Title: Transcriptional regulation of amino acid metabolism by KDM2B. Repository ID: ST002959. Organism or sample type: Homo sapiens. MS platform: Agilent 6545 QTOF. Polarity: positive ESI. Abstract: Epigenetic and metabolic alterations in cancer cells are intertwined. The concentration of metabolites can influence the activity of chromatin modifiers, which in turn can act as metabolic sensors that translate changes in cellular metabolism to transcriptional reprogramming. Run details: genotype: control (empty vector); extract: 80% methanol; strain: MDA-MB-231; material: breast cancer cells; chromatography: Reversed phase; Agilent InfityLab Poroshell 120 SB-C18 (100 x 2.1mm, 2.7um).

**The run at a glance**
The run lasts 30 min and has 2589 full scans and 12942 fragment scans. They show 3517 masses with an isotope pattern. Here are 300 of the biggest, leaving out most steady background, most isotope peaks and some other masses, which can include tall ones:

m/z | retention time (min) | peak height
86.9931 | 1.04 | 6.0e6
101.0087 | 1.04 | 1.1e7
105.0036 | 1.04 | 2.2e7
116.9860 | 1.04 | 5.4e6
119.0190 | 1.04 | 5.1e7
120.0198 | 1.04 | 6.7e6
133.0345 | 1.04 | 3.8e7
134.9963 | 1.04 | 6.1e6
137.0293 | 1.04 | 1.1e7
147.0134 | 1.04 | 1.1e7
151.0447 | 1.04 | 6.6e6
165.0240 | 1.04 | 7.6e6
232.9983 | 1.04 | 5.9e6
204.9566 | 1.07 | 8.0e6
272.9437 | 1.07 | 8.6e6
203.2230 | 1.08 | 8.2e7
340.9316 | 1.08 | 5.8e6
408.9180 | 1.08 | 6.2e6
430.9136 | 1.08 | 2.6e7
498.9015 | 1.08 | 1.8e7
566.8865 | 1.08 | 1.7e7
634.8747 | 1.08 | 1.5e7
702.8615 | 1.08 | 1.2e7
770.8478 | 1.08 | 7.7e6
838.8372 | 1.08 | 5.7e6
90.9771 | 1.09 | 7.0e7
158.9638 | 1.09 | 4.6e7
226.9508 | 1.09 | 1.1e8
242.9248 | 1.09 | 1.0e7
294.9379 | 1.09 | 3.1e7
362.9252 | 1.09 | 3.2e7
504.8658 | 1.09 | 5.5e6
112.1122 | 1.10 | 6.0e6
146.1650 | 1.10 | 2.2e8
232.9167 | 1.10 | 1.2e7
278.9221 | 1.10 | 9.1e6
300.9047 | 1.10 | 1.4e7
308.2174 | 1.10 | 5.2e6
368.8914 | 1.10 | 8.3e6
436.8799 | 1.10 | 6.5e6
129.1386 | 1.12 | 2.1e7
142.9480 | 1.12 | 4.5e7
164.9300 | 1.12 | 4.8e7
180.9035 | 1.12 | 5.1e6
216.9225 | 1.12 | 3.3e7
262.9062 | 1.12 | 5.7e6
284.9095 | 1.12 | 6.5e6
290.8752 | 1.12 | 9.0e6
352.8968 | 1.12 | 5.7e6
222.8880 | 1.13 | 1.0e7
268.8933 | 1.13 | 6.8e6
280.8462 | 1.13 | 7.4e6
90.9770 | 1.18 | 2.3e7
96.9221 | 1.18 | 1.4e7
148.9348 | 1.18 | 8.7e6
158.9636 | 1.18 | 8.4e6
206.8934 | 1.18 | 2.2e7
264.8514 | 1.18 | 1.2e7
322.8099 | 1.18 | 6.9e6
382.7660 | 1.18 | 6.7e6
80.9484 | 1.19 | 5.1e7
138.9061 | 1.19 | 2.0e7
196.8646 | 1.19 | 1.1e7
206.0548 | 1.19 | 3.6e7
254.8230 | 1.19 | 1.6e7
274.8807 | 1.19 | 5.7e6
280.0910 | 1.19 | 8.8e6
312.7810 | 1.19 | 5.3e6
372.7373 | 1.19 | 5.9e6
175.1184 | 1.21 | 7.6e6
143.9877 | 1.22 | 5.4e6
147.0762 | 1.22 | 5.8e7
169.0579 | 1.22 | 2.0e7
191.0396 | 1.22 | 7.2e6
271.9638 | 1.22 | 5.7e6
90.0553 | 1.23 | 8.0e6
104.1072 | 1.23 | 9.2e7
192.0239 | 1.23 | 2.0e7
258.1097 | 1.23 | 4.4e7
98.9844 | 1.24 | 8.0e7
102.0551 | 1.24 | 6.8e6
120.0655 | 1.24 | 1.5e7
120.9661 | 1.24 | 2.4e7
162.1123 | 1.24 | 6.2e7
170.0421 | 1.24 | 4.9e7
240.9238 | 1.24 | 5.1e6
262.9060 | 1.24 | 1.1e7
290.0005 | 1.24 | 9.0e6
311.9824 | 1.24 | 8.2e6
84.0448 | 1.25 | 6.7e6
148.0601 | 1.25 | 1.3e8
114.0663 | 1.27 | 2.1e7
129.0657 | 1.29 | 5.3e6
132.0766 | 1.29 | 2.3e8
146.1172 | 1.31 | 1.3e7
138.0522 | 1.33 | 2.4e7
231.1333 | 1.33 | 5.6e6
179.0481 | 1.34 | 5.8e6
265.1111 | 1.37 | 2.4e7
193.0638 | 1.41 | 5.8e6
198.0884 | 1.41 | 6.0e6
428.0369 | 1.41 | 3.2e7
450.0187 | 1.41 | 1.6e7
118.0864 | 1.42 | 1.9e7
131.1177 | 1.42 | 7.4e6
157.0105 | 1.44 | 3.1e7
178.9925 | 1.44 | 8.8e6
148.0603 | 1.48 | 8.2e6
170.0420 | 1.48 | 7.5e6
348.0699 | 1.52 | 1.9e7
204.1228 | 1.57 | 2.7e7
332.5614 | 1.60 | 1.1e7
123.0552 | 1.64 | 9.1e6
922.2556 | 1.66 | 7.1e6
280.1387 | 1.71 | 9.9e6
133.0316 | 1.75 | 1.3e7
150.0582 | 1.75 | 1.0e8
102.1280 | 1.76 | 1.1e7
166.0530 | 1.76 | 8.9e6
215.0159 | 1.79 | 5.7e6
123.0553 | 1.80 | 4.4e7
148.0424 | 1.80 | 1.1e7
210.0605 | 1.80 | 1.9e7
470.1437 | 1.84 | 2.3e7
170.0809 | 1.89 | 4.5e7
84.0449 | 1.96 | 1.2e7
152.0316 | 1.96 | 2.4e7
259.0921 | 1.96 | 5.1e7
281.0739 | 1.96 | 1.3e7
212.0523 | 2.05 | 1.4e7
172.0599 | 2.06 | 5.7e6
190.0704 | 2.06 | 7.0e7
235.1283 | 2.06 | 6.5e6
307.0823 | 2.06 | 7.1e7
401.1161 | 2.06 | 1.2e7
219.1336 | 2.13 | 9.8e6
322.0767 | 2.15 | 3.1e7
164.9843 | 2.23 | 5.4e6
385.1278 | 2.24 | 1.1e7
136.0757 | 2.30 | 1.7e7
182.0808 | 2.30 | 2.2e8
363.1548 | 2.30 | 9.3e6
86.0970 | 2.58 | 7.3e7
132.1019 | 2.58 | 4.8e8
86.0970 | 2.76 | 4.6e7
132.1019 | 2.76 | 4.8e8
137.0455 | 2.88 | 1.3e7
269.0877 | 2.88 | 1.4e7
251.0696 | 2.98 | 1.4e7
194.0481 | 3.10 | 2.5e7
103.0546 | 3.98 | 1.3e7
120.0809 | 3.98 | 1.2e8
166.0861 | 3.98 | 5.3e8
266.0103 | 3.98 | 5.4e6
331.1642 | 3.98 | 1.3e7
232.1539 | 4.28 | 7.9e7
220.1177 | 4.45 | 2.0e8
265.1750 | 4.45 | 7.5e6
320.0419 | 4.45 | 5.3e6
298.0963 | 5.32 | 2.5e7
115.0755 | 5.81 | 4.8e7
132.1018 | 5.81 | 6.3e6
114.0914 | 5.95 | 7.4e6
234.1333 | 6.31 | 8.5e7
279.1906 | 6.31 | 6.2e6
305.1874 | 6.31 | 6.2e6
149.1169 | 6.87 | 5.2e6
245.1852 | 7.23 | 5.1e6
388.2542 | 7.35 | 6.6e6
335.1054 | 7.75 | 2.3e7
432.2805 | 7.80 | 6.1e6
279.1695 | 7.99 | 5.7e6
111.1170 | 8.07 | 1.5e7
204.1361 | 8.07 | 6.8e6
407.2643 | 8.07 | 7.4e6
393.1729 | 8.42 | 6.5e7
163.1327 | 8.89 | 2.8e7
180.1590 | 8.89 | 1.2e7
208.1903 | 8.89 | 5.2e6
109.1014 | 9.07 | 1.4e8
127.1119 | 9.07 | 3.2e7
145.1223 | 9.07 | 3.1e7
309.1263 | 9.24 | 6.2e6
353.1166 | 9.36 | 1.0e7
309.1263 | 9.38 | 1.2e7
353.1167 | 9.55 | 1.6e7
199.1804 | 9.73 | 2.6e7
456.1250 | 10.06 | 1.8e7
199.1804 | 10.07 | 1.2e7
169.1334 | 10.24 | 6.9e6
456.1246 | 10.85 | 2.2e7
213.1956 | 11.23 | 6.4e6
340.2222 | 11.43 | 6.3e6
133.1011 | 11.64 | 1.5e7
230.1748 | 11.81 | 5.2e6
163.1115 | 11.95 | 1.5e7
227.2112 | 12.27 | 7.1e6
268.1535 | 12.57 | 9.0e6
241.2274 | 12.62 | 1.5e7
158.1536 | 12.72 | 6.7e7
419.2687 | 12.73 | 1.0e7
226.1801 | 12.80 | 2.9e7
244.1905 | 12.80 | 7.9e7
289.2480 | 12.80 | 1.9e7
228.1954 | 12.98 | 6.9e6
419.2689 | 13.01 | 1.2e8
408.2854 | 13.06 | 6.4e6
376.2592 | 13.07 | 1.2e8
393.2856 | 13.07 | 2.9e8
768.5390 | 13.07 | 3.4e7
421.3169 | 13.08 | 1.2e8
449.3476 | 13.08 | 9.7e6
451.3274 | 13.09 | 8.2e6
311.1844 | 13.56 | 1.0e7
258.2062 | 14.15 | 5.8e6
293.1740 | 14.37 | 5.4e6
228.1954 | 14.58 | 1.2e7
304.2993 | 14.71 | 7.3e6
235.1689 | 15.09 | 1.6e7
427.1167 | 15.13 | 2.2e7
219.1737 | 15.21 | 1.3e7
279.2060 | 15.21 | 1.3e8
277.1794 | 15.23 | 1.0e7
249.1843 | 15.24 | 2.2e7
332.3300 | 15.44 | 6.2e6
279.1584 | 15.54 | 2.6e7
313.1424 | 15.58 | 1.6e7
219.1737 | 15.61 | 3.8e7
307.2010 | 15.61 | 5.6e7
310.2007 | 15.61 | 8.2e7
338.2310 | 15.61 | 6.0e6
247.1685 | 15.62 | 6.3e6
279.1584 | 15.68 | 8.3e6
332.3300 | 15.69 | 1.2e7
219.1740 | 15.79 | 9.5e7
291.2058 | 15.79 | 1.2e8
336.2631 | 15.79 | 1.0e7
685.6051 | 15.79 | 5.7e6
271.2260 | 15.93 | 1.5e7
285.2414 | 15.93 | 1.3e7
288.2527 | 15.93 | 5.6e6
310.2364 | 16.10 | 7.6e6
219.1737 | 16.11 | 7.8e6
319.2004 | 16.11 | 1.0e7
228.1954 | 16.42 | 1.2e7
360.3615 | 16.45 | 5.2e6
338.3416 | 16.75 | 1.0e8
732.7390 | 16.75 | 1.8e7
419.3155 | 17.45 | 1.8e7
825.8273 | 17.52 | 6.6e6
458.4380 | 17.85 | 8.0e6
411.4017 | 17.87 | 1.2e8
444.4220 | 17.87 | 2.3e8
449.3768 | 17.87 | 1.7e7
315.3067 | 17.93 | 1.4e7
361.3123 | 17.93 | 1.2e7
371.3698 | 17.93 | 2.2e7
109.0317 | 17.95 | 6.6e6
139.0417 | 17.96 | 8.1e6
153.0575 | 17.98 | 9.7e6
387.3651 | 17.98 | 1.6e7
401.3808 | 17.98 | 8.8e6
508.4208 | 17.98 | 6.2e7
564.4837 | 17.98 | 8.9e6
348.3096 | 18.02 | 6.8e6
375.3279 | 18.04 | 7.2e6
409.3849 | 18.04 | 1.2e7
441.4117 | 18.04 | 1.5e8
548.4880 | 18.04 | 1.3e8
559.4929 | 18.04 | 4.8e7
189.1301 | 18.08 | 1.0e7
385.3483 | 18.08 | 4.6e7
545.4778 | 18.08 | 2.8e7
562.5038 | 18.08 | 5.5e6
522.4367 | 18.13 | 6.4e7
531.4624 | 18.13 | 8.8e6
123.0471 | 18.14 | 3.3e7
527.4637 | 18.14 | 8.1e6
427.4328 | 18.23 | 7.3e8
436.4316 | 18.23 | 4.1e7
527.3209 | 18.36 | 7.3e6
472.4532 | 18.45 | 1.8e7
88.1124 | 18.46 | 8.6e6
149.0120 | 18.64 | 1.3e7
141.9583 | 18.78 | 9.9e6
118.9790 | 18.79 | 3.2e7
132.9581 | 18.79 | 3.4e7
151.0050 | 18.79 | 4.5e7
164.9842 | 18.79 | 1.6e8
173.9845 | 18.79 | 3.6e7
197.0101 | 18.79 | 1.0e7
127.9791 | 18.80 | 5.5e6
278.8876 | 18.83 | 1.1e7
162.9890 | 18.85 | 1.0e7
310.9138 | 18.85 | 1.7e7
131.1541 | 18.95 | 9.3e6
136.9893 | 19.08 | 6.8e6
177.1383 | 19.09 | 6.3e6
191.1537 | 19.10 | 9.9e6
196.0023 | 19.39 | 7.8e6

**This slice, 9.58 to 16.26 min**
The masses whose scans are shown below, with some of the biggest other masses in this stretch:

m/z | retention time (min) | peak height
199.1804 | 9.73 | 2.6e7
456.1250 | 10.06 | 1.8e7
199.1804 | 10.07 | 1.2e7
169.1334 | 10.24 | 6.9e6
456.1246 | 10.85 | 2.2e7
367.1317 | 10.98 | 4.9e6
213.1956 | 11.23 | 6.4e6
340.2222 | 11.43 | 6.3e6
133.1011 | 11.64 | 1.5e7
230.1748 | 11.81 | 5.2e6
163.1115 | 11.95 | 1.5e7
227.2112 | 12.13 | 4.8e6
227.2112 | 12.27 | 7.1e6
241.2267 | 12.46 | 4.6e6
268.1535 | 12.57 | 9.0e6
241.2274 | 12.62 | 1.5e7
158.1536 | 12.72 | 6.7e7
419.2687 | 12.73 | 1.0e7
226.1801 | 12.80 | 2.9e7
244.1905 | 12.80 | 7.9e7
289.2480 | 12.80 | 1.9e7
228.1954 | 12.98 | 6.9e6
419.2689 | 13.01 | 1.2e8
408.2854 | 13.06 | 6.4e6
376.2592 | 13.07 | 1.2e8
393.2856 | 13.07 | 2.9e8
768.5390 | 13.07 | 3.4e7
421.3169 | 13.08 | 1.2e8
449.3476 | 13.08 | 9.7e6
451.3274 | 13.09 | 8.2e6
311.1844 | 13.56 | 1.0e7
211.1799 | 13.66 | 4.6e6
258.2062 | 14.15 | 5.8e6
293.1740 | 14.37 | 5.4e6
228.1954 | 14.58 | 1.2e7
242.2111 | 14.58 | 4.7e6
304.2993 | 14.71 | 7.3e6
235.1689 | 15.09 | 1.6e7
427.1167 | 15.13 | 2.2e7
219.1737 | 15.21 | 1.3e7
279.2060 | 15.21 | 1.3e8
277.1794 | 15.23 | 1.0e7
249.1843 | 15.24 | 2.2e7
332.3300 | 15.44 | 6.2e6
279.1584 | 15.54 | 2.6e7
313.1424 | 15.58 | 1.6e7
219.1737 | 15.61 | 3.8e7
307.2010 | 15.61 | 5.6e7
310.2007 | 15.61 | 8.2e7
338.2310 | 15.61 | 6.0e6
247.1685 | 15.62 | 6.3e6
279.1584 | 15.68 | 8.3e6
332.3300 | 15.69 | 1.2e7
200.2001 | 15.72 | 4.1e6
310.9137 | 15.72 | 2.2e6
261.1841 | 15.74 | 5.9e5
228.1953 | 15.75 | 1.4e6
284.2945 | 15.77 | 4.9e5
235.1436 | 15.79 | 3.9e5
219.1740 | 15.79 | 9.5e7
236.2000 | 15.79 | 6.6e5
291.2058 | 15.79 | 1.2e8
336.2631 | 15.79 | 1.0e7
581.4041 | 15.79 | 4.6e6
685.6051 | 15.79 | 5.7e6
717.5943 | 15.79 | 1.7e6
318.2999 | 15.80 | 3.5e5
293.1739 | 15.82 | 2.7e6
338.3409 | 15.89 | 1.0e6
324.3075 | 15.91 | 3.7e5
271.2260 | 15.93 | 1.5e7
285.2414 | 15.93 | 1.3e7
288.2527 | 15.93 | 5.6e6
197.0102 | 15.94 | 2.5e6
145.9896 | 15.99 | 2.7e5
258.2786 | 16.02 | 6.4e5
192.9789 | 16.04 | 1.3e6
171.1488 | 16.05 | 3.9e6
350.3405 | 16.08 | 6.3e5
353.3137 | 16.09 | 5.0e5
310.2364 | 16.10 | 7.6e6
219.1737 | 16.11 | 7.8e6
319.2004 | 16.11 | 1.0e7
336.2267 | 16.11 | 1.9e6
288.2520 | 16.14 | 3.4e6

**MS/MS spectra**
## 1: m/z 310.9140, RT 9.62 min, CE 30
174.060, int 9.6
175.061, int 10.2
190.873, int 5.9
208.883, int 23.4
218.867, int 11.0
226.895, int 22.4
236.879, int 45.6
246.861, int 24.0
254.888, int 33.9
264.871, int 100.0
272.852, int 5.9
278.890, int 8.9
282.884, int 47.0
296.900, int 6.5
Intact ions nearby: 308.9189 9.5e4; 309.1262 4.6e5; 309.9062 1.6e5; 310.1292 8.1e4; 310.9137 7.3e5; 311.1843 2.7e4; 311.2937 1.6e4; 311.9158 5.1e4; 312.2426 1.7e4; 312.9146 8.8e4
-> Reads as inorganic or metal-containing ion. (p = 0.80)

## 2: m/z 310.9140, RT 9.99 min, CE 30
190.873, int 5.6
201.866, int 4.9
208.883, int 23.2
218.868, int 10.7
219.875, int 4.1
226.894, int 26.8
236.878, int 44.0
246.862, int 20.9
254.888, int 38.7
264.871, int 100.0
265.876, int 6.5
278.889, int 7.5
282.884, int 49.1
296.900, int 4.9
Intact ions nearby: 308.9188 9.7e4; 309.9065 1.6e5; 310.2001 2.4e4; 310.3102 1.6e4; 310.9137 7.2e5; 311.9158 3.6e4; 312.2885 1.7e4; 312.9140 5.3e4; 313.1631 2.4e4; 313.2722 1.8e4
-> Reads as inorganic or metal-containing ion. (p = 0.80)

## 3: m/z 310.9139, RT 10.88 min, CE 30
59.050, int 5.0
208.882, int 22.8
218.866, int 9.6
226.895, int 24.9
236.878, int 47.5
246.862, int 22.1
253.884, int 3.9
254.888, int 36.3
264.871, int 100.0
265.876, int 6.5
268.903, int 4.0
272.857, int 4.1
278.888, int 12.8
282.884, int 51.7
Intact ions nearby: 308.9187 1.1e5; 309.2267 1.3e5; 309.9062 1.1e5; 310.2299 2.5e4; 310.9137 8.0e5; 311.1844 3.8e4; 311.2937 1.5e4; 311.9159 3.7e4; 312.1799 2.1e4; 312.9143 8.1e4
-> Reads as inorganic or metal-containing ion. (p = 0.80)

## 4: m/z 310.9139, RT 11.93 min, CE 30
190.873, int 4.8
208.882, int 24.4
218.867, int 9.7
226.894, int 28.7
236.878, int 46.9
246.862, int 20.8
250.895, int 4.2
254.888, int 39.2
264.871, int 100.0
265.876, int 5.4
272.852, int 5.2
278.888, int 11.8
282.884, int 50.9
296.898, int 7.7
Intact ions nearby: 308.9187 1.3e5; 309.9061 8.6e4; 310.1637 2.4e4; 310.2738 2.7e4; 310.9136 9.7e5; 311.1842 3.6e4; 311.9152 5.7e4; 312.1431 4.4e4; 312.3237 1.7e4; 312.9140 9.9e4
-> Reads as inorganic or metal-containing ion. (p = 0.80)

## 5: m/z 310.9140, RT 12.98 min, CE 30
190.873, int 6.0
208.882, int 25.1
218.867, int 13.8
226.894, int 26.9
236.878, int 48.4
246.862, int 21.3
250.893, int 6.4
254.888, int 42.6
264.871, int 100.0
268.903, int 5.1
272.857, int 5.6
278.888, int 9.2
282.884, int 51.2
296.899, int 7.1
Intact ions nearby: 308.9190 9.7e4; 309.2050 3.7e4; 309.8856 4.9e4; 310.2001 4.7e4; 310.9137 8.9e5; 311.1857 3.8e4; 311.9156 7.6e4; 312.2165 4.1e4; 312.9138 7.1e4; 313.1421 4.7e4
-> Reads as inorganic or metal-containing ion. (p = 0.80)

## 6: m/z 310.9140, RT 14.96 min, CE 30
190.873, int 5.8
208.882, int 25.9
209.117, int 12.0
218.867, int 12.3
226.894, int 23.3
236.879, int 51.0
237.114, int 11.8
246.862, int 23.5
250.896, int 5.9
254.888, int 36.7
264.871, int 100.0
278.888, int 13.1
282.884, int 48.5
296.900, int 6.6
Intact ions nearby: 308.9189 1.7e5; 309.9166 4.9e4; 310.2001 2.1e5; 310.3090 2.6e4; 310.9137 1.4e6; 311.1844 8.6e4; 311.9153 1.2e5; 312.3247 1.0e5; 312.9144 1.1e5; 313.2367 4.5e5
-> Reads as inorganic or metal-containing ion. (p = 0.80)

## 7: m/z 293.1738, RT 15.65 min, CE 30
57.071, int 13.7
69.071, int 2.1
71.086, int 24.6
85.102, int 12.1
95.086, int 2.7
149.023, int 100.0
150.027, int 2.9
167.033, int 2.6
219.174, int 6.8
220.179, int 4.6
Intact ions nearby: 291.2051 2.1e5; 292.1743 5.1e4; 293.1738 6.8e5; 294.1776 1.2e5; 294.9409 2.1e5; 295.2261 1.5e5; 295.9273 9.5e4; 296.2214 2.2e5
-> C17H25O4+; most likely C17H24O4 as [M+H]+. No structure assigned. (p = 0.96). Class: Benzene and substituted derivatives.
Peaks:
  149.023: C8H5O3+
  85.102: C6H13+
  71.086: C5H11+
  57.071: C4H9+
Possible structures for C17H24O4 [M+H]+ (probability):
  0.18 monoisononyl phthalate, CC(C)CCCCCCOC(=O)c1ccccc1C(=O)O
  0.17 2-nonoxycarbonylbenzoic acid, CCCCCCCCCOC(=O)c1ccccc1C(=O)O
  0.65 something else

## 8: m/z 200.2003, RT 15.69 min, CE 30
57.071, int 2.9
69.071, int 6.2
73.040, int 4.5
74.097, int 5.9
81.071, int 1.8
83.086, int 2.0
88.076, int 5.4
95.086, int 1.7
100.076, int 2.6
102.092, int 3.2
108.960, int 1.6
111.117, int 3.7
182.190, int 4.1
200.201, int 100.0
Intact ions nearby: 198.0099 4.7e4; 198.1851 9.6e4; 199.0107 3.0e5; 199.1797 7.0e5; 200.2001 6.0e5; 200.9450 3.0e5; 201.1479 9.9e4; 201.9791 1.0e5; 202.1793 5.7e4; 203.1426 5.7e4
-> Composition C12H26NO+; not identified further. (p = 0.93).
Peaks:
  200.201: precursor
  111.117: C8H15+
  102.092: C5H12NO+
  100.076: C5H10NO+
  95.086: C7H11+
  88.076: C4H10NO+
  83.086: C6H11+
  81.071: C6H9+
  74.097: C4H12N+
  69.071: C5H9+
  57.071: C4H9+

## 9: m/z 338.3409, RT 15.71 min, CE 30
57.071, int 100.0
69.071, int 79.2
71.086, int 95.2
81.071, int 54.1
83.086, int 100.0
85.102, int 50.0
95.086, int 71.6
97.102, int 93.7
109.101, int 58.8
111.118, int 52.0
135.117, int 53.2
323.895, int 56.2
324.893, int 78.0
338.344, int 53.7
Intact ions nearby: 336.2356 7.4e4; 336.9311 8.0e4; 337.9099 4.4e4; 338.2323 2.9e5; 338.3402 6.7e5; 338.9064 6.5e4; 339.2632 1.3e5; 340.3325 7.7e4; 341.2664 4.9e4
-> Likely the lipid FA 22:1 amide (C22H43NO, [M+H]+). (p = 0.82).
Peaks:
  338.344: precursor
  135.117: C10H15+
  111.118: C8H15+
  109.101: C8H13+
  97.102: C7H13+
  95.086: C7H11+
  85.102: C6H13+
  83.086: C6H11+
  81.071: C6H9+
  71.086: C5H11+
  69.071: C5H9+
  57.071: C4H9+

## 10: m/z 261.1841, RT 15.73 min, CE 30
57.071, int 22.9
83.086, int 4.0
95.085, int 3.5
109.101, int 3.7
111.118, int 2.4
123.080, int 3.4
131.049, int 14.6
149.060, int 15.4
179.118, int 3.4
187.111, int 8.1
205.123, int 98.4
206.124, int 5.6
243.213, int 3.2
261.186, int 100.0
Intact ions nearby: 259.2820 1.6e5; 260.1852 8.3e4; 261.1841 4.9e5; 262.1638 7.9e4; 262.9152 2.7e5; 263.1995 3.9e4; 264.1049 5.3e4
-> C17H25O2+; most likely C17H24O2 as [M+H]+. No structure assigned. (p = 0.98).
Peaks:
  261.186: precursor
  205.123: C13H17O2+
  149.060: C9H9O2+
  131.049: C9H7O+
  83.086: C6H11+
  57.071: C4H9+

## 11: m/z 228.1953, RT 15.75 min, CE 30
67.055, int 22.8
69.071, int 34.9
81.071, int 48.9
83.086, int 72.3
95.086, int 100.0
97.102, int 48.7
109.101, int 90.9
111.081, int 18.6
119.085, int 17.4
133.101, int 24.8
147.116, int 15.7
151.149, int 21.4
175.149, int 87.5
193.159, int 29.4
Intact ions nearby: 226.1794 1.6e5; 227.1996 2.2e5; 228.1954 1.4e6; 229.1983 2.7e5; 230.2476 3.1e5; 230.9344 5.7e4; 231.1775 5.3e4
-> Composition C13H26NO2+; not identified further. (p = 1.00).
Peaks:
  193.159: C13H21O+
  175.149: C13H19+
  151.149: C11H19+
  133.101: C10H13+
  119.085: C9H11+
  111.081: C7H11O+
  109.101: C8H13+
  97.102: C7H13+
  95.086: C7H11+
  83.086: C6H11+
  81.071: C6H9+
  69.071: C5H9+
  67.055: C5H7+

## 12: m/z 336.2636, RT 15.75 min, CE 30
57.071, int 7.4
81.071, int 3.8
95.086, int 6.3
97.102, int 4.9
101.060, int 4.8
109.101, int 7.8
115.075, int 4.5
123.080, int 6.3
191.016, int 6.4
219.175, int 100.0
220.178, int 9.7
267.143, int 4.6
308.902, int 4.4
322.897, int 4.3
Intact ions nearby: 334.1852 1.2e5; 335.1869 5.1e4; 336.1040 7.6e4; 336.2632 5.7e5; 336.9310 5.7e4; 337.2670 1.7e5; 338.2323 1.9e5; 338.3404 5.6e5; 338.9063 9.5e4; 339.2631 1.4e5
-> Small ions: 123.080 C8H11O+, 109.101 C8H13+, 95.086 C7H11+.

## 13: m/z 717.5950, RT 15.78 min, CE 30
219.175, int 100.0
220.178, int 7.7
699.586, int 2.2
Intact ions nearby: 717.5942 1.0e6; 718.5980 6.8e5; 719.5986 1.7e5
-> Formula candidates: C44H81N2O3S+ 0.14.

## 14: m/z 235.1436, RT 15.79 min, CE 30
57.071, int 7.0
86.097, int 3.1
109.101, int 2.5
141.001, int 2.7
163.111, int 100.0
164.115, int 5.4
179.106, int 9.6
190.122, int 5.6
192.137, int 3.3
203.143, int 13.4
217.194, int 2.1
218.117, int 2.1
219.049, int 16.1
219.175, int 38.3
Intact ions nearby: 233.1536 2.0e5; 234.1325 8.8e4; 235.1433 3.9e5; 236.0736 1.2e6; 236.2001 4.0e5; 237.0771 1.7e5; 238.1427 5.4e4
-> Ion formula probably C13H19N2O2+.

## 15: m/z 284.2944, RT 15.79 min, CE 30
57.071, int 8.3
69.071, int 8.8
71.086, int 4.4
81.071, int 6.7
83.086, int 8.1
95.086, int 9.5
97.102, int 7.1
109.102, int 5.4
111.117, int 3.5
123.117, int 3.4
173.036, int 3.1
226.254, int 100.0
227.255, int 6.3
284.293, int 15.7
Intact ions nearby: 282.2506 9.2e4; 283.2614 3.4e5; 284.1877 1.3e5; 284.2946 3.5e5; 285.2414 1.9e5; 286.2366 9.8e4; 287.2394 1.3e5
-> C18H38NO+; most likely C18H37NO as [M+H]+. No structure assigned. (p = 0.96).
Peaks:
  284.293: precursor
  226.254: C15H32N+
  109.102: C8H13+
  97.102: C7H13+
  95.086: C7H11+
  83.086: C6H11+
  81.071: C6H9+
  71.086: C5H11+
  69.071: C5H9+
  57.071: C4H9+

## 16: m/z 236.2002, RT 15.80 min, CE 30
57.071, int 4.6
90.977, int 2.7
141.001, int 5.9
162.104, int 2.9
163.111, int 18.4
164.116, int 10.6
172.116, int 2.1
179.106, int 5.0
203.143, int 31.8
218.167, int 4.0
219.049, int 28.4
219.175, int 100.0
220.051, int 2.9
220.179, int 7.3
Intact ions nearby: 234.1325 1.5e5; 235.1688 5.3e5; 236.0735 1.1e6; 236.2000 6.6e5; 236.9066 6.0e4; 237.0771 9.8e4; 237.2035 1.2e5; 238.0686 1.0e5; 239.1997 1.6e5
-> Composition C15H26NO+; not identified further. (p = 1.00).
Peaks:
  219.175: C15H23O+
  57.071: C4H9+
Possible structures (probability):
  0.24 2-(aminomethyl)-3,5-ditert-butyl-phenol, CC(C)(C)c1cc(O)c(CN)c(C(C)(C)C)c1 as [M+H]+
  0.21 3,5-Di-tert-butylbenzaldehyde, CC(C)(C)c1cc(C=O)cc(C(C)(C)C)c1 as [M+NH4]+
  0.10 4-(aminomethyl)-2,6-ditert-butylphenol, CC(C)(C)c1cc(CN)cc(C(C)(C)C)c1O as [M+H]+
  0.45 something else

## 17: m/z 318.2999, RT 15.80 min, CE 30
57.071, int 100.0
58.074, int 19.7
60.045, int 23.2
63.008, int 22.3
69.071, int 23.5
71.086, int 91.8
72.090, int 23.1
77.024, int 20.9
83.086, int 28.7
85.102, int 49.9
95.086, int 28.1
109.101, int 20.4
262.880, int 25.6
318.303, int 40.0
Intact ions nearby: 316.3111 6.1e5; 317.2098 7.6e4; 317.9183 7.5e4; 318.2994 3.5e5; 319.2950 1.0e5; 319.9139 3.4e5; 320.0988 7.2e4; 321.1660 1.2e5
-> Composition C18H40NO3+; not identified further. (p = 0.93).
Peaks:
  318.303: precursor
  109.101: C8H13+
  95.086: C7H11+
  85.102: C6H13+
  83.086: C6H11+
  77.024: C2H5O3+
  71.086: C5H11+
  69.071: C5H9+
  63.008: CH3O3+
  57.071: C4H9+

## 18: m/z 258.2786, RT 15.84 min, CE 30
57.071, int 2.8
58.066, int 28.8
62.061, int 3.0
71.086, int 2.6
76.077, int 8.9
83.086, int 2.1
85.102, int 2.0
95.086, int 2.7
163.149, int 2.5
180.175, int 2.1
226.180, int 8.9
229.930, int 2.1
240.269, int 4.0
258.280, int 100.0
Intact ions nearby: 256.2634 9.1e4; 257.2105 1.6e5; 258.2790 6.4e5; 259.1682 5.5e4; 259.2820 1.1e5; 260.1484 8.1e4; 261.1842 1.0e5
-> Composition C16H36NO+; not identified further. (p = 0.93).
Peaks:
  258.280: precursor
  240.269: C16H34N+
  95.086: C7H11+
  85.102: C6H13+
  83.086: C6H11+
  76.077: C3H10NO+
  71.086: C5H11+
  62.061: C2H8NO+
  58.066: C3H8N+
  57.071: C4H9+

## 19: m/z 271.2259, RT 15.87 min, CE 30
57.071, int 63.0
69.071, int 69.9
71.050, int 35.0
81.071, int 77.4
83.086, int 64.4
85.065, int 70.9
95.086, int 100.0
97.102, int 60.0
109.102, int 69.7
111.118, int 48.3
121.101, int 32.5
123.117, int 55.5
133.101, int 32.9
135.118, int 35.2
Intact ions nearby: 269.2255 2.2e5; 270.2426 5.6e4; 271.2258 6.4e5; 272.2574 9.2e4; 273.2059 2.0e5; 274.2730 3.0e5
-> C16H31O3+; most likely C16H30O3 as [M+H]+. No structure assigned. (p = 0.93).
Peaks:
  135.118: C10H15+
  133.101: C10H13+
  123.117: C9H15+
  121.101: C9H13+
  111.118: C8H15+
  109.102: C8H13+
  97.102: C7H13+
  95.086: C7H11+
  85.065: C5H9O+
  83.086: C6H11+
  81.071: C6H9+
  71.050: C4H7O+
  69.071: C5H9+
  57.071: C4H9+

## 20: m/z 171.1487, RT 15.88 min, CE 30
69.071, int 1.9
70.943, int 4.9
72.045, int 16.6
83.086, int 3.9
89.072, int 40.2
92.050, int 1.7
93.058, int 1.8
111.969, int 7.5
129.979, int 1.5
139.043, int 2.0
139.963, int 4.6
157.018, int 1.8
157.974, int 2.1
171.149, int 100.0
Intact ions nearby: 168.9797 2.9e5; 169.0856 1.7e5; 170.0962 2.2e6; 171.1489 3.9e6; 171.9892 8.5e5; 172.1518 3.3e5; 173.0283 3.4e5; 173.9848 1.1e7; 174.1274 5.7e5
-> C9H19N2O+; most likely C9H18N2O as [M+H]+. No structure assigned. (p = 0.97).
Peaks:
  171.149: precursor
  92.050: C6H6N+
  89.072: C3H9N2O+
  83.086: C6H11+
  72.045: C3H6NO+
  69.071: C5H9+
Possible structures for C9H18N2O [M+H]+ (probability):
  0.34 3-Cyclohexyl-1,1-dimethylurea, CN(C)C(=O)NC1CCCCC1
  0.66 something else

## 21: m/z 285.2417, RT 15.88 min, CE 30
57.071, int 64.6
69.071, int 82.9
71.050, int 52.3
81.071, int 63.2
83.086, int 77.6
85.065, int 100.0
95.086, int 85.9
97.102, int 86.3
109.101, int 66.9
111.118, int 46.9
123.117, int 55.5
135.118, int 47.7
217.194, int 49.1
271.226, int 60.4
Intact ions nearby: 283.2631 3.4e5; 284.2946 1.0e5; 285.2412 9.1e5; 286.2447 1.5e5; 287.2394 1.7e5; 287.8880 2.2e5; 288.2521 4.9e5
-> C17H33O3+; most likely C17H32O3 as [M+H]+. No structure assigned. (p = 0.91).
Peaks:
  135.118: C10H15+
  123.117: C9H15+
  111.118: C8H15+
  109.101: C8H13+
  97.102: C7H13+
  95.086: C7H11+
  85.065: C5H9O+
  83.086: C6H11+
  81.071: C6H9+
  71.050: C4H7O+
  69.071: C5H9+
  57.071: C4H9+
Possible structures for C17H32O3 [M+H]+ (probability):
  0.10 methyl 12-oxohexadecanoate, CCCCC(=O)CCCCCCCCCCC(=O)OC
  0.03 methyl 11-oxohexadecanoate, CCCCCC(=O)CCCCCCCCCC(=O)OC
  0.87 something else

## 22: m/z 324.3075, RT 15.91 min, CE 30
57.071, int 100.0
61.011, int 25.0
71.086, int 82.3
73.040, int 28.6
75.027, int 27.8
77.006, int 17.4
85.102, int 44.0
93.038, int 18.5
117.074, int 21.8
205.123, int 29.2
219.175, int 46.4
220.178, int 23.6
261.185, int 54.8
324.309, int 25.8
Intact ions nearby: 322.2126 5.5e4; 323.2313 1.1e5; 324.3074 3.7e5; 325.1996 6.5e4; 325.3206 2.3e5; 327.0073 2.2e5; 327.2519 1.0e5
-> Small ions: 85.102 C6H13+, 73.040 C2H5N2O+, 71.086 C5H11+.

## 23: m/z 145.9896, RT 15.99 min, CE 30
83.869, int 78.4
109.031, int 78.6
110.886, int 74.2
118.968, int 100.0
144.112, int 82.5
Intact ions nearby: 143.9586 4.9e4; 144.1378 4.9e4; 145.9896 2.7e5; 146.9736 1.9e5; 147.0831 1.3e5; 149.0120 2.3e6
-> Reads as inorganic or metal-containing ion. (p = 0.65)

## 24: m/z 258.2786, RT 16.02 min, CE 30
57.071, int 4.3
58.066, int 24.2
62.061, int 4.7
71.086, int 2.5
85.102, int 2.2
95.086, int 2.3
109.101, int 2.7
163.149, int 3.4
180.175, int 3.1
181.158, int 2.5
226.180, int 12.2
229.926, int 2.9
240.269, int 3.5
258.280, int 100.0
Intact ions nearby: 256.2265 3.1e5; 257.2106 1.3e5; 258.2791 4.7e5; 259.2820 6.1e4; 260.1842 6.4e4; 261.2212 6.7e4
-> Composition C16H36NO+; not identified further. (p = 0.93).
Peaks:
  258.280: precursor
  240.269: C16H34N+
  109.101: C8H13+
  95.086: C7H11+
  85.102: C6H13+
  71.086: C5H11+
  62.061: C2H8NO+
  58.066: C3H8N+
  57.071: C4H9+

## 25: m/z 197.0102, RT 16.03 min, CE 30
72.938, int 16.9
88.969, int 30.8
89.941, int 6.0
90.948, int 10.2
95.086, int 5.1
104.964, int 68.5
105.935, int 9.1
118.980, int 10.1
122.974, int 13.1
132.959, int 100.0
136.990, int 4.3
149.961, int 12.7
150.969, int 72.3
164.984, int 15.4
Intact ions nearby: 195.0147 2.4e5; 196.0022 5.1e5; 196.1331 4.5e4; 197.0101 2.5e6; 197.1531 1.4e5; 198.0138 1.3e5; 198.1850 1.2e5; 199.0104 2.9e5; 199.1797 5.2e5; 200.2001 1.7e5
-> Reads as inorganic or metal-containing ion. (p = 0.80)

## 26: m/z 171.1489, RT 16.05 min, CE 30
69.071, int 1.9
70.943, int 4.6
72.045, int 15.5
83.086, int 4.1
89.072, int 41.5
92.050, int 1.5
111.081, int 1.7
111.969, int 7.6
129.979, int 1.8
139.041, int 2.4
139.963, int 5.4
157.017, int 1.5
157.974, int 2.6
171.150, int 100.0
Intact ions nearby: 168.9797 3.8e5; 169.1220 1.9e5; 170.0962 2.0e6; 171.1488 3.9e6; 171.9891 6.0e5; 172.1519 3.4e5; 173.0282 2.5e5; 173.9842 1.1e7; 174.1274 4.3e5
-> C9H19N2O+; most likely C9H18N2O as [M+H]+. No structure assigned. (p = 0.97).
Peaks:
  171.150: precursor
  111.081: C7H11O+
  89.072: C3H9N2O+
  83.086: C6H11+
  72.045: C3H6NO+
  69.071: C5H9+
Possible structures for C9H18N2O [M+H]+ (probability):
  0.34 3-Cyclohexyl-1,1-dimethylurea, CN(C)C(=O)NC1CCCCC1
  0.66 something else

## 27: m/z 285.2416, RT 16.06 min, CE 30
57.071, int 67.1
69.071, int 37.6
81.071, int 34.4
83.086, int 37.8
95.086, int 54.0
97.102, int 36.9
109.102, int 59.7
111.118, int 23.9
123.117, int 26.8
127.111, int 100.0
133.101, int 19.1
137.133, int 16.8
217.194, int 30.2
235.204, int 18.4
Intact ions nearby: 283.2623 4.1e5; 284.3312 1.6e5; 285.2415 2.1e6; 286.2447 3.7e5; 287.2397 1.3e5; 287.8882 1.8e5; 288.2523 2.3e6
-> Composition C17H33O3+; not identified further. (p = 1.00).
Peaks:
  137.133: C10H17+
  133.101: C10H13+
  127.111: C8H15O+
  123.117: C9H15+
  111.118: C8H15+
  109.102: C8H13+
  97.102: C7H13+
  95.086: C7H11+
  83.086: C6H11+
  81.071: C6H9+
  69.071: C5H9+
  57.071: C4H9+

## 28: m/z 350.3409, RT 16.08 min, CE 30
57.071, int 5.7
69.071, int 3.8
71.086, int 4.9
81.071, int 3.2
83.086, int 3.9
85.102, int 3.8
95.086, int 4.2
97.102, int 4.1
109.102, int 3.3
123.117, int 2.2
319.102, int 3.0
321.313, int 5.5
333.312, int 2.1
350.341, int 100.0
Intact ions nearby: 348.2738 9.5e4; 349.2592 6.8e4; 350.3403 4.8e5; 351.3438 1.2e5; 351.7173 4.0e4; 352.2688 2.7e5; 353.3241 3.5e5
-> Composition C23H44NO+; not identified further. (p = 0.96).
Peaks:
  350.341: precursor
  123.117: C9H15+
  109.102: C8H13+
  97.102: C7H13+
  95.086: C7H11+
  85.102: C6H13+
  83.086: C6H11+
  81.071: C6H9+
  71.086: C5H11+
  69.071: C5H9+
  57.071: C4H9+

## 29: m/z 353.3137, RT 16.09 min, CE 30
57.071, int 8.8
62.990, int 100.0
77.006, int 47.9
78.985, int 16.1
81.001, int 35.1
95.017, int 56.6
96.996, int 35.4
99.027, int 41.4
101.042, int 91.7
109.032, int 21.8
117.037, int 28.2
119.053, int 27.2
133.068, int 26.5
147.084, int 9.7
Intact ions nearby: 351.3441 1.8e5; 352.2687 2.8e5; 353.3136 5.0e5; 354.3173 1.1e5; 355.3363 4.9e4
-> No confident match or formula.

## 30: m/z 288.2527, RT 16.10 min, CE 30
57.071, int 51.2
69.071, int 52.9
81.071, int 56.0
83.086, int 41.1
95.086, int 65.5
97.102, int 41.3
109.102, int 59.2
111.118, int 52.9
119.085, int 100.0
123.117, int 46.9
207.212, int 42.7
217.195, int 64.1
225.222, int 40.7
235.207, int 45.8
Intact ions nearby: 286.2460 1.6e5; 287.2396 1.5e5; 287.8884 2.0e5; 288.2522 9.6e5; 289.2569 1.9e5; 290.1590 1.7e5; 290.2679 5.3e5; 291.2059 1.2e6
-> C16H34NO3+; most likely C16H30O3 as [M+NH4]+. No structure assigned. (p = 0.95).
Peaks:
  235.207: C16H27O+
  225.222: C15H29O+
  207.212: C15H27+
  123.117: C9H15+
  119.085: C9H11+
  111.118: C8H15+
  109.102: C8H13+
  97.102: C7H13+
  95.086: C7H11+
  83.086: C6H11+
  81.071: C6H9+
  69.071: C5H9+
  57.071: C4H9+

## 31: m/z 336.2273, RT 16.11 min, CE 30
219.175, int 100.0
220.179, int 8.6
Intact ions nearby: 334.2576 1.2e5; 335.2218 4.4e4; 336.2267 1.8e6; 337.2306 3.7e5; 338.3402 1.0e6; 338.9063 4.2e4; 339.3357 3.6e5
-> Formula C18H29N3O3 ([M+H]+), rings plus double bonds: 6. No structure assigned.
Peaks:
  219.175: C15H23O+

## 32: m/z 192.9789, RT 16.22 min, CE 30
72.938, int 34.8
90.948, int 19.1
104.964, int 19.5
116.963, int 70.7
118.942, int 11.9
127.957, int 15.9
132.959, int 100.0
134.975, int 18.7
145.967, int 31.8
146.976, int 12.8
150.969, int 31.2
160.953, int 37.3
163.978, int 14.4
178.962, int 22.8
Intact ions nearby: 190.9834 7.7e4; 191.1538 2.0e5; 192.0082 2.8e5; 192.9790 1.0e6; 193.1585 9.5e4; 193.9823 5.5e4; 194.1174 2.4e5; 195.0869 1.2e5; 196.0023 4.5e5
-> Reads as inorganic or metal-containing ion. (p = 0.80)

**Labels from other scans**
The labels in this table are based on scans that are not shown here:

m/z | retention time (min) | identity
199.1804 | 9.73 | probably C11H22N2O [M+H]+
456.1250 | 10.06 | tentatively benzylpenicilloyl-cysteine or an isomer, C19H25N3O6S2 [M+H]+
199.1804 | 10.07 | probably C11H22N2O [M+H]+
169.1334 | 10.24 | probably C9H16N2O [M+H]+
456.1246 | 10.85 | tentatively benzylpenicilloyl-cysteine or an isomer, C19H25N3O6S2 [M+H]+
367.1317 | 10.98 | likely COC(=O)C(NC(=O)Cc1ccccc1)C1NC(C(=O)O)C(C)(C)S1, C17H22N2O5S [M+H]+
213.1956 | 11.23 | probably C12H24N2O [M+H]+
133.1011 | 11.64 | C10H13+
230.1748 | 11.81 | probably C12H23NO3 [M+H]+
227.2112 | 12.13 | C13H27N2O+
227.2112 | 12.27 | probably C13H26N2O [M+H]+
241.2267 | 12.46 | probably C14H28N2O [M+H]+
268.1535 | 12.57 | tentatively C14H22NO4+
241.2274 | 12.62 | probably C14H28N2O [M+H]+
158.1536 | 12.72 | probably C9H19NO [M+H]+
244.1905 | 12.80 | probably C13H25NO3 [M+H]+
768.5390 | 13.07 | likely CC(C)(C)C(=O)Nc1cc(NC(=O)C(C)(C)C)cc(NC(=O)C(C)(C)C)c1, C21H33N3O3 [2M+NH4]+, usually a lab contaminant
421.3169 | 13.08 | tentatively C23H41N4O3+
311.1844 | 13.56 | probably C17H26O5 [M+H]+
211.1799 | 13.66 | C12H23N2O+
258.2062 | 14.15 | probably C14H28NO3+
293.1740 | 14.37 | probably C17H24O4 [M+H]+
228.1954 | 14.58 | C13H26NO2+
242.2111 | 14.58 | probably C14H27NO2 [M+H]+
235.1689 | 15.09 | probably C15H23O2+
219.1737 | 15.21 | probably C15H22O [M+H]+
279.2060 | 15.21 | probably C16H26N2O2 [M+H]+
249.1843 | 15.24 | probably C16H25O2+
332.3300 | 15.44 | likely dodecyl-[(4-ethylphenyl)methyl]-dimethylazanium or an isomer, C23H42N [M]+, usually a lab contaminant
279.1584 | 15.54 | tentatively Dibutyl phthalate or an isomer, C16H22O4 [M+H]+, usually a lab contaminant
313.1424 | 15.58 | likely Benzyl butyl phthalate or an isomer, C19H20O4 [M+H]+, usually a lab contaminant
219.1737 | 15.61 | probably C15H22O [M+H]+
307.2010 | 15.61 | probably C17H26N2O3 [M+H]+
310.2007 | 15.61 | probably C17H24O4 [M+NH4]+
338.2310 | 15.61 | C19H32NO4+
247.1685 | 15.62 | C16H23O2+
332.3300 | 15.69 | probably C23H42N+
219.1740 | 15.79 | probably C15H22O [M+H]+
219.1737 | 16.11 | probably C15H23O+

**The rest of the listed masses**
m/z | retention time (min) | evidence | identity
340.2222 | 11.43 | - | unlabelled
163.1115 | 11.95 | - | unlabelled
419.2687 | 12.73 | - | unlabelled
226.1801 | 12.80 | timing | probably [M+H-H2O]+ of the molecule that gives 244.1905 (C13H25NO3)
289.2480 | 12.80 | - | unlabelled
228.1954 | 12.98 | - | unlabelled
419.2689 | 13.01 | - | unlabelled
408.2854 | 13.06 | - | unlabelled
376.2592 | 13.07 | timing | probably [M+H]+ of the molecule that gives 768.5390 (C21H33N3O3), usually a lab contaminant
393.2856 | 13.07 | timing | probably [M+NH4]+ of the molecule that gives 768.5390 (C21H33N3O3), usually a lab contaminant
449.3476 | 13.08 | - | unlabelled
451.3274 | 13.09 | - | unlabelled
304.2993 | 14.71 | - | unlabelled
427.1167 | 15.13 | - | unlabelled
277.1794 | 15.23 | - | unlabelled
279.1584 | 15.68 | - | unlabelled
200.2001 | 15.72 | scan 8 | C12H26NO+
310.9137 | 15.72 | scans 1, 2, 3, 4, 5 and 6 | probably an inorganic or metal-containing ion
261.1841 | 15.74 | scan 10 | probably C17H24O2 [M+H]+
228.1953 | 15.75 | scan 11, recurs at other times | C13H26NO2+ (perhaps background, or a peak's tail)
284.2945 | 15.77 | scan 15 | probably C18H37NO [M+H]+
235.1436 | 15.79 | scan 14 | tentatively C13H19N2O2+
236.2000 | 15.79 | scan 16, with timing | probably [M+NH4]+ of the molecule that gives 219.1740 (C15H22O)
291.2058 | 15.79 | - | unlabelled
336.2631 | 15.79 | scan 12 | unlabelled
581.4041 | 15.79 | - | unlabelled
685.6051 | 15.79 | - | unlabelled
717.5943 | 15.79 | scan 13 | unlabelled
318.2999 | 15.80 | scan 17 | C18H40NO3+
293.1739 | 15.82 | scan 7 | probably C17H24O4 [M+H]+
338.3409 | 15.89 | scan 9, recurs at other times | likely FA 22:1 amide, C22H43NO [M+H]+, usually a lab contaminant (perhaps background, or a peak's tail)
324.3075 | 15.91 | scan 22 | unlabelled
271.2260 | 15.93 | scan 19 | probably C16H30O3 [M+H]+
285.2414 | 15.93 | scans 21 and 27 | probably C17H32O3 [M+H]+
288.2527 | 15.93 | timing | probably [M+NH4]+ of the molecule that gives 271.2260 (C16H30O3)
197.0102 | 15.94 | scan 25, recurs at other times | probably an inorganic or metal-containing ion (perhaps background, or a peak's tail)
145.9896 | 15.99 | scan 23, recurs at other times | probably an inorganic or metal-containing ion (perhaps background, or a peak's tail)
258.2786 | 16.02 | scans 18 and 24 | C16H36NO+
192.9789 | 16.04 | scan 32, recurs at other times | probably an inorganic or metal-containing ion (perhaps background, or a peak's tail)
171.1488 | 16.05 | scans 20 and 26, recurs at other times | probably C9H18N2O [M+H]+ (perhaps background, or a peak's tail)
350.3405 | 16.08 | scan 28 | C23H44NO+
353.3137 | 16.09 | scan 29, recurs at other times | unlabelled (perhaps background, or a peak's tail)
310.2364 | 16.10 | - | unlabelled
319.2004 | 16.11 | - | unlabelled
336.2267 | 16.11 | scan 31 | probably C18H29N3O3 [M+H]+
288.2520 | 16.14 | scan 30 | probably C16H30O3 [M+NH4]+

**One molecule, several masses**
- At 12.80 min, 2 masses probably come from one molecule, C13H25NO3: 244.1905 [M+H]+ and 226.1801 [M+H-H2O]+.
- At 13.07 min, 3 masses probably come from one molecule, likely CC(C)(C)C(=O)Nc1cc(NC(=O)C(C)(C)C)cc(NC(=O)C(C)(C)C)c1 (C21H33N3O3), usually a lab contaminant: 768.5390 [2M+NH4]+, 376.2592 [M+H]+ and 393.2856 [M+NH4]+.
- At 15.79 min, 2 masses probably come from one molecule, C15H22O: 219.1740 [M+H]+ and 236.2000 [M+NH4]+.
- At 15.93 min, 2 masses probably come from one molecule, C16H30O3: 271.2260 [M+H]+ and 288.2527 [M+NH4]+.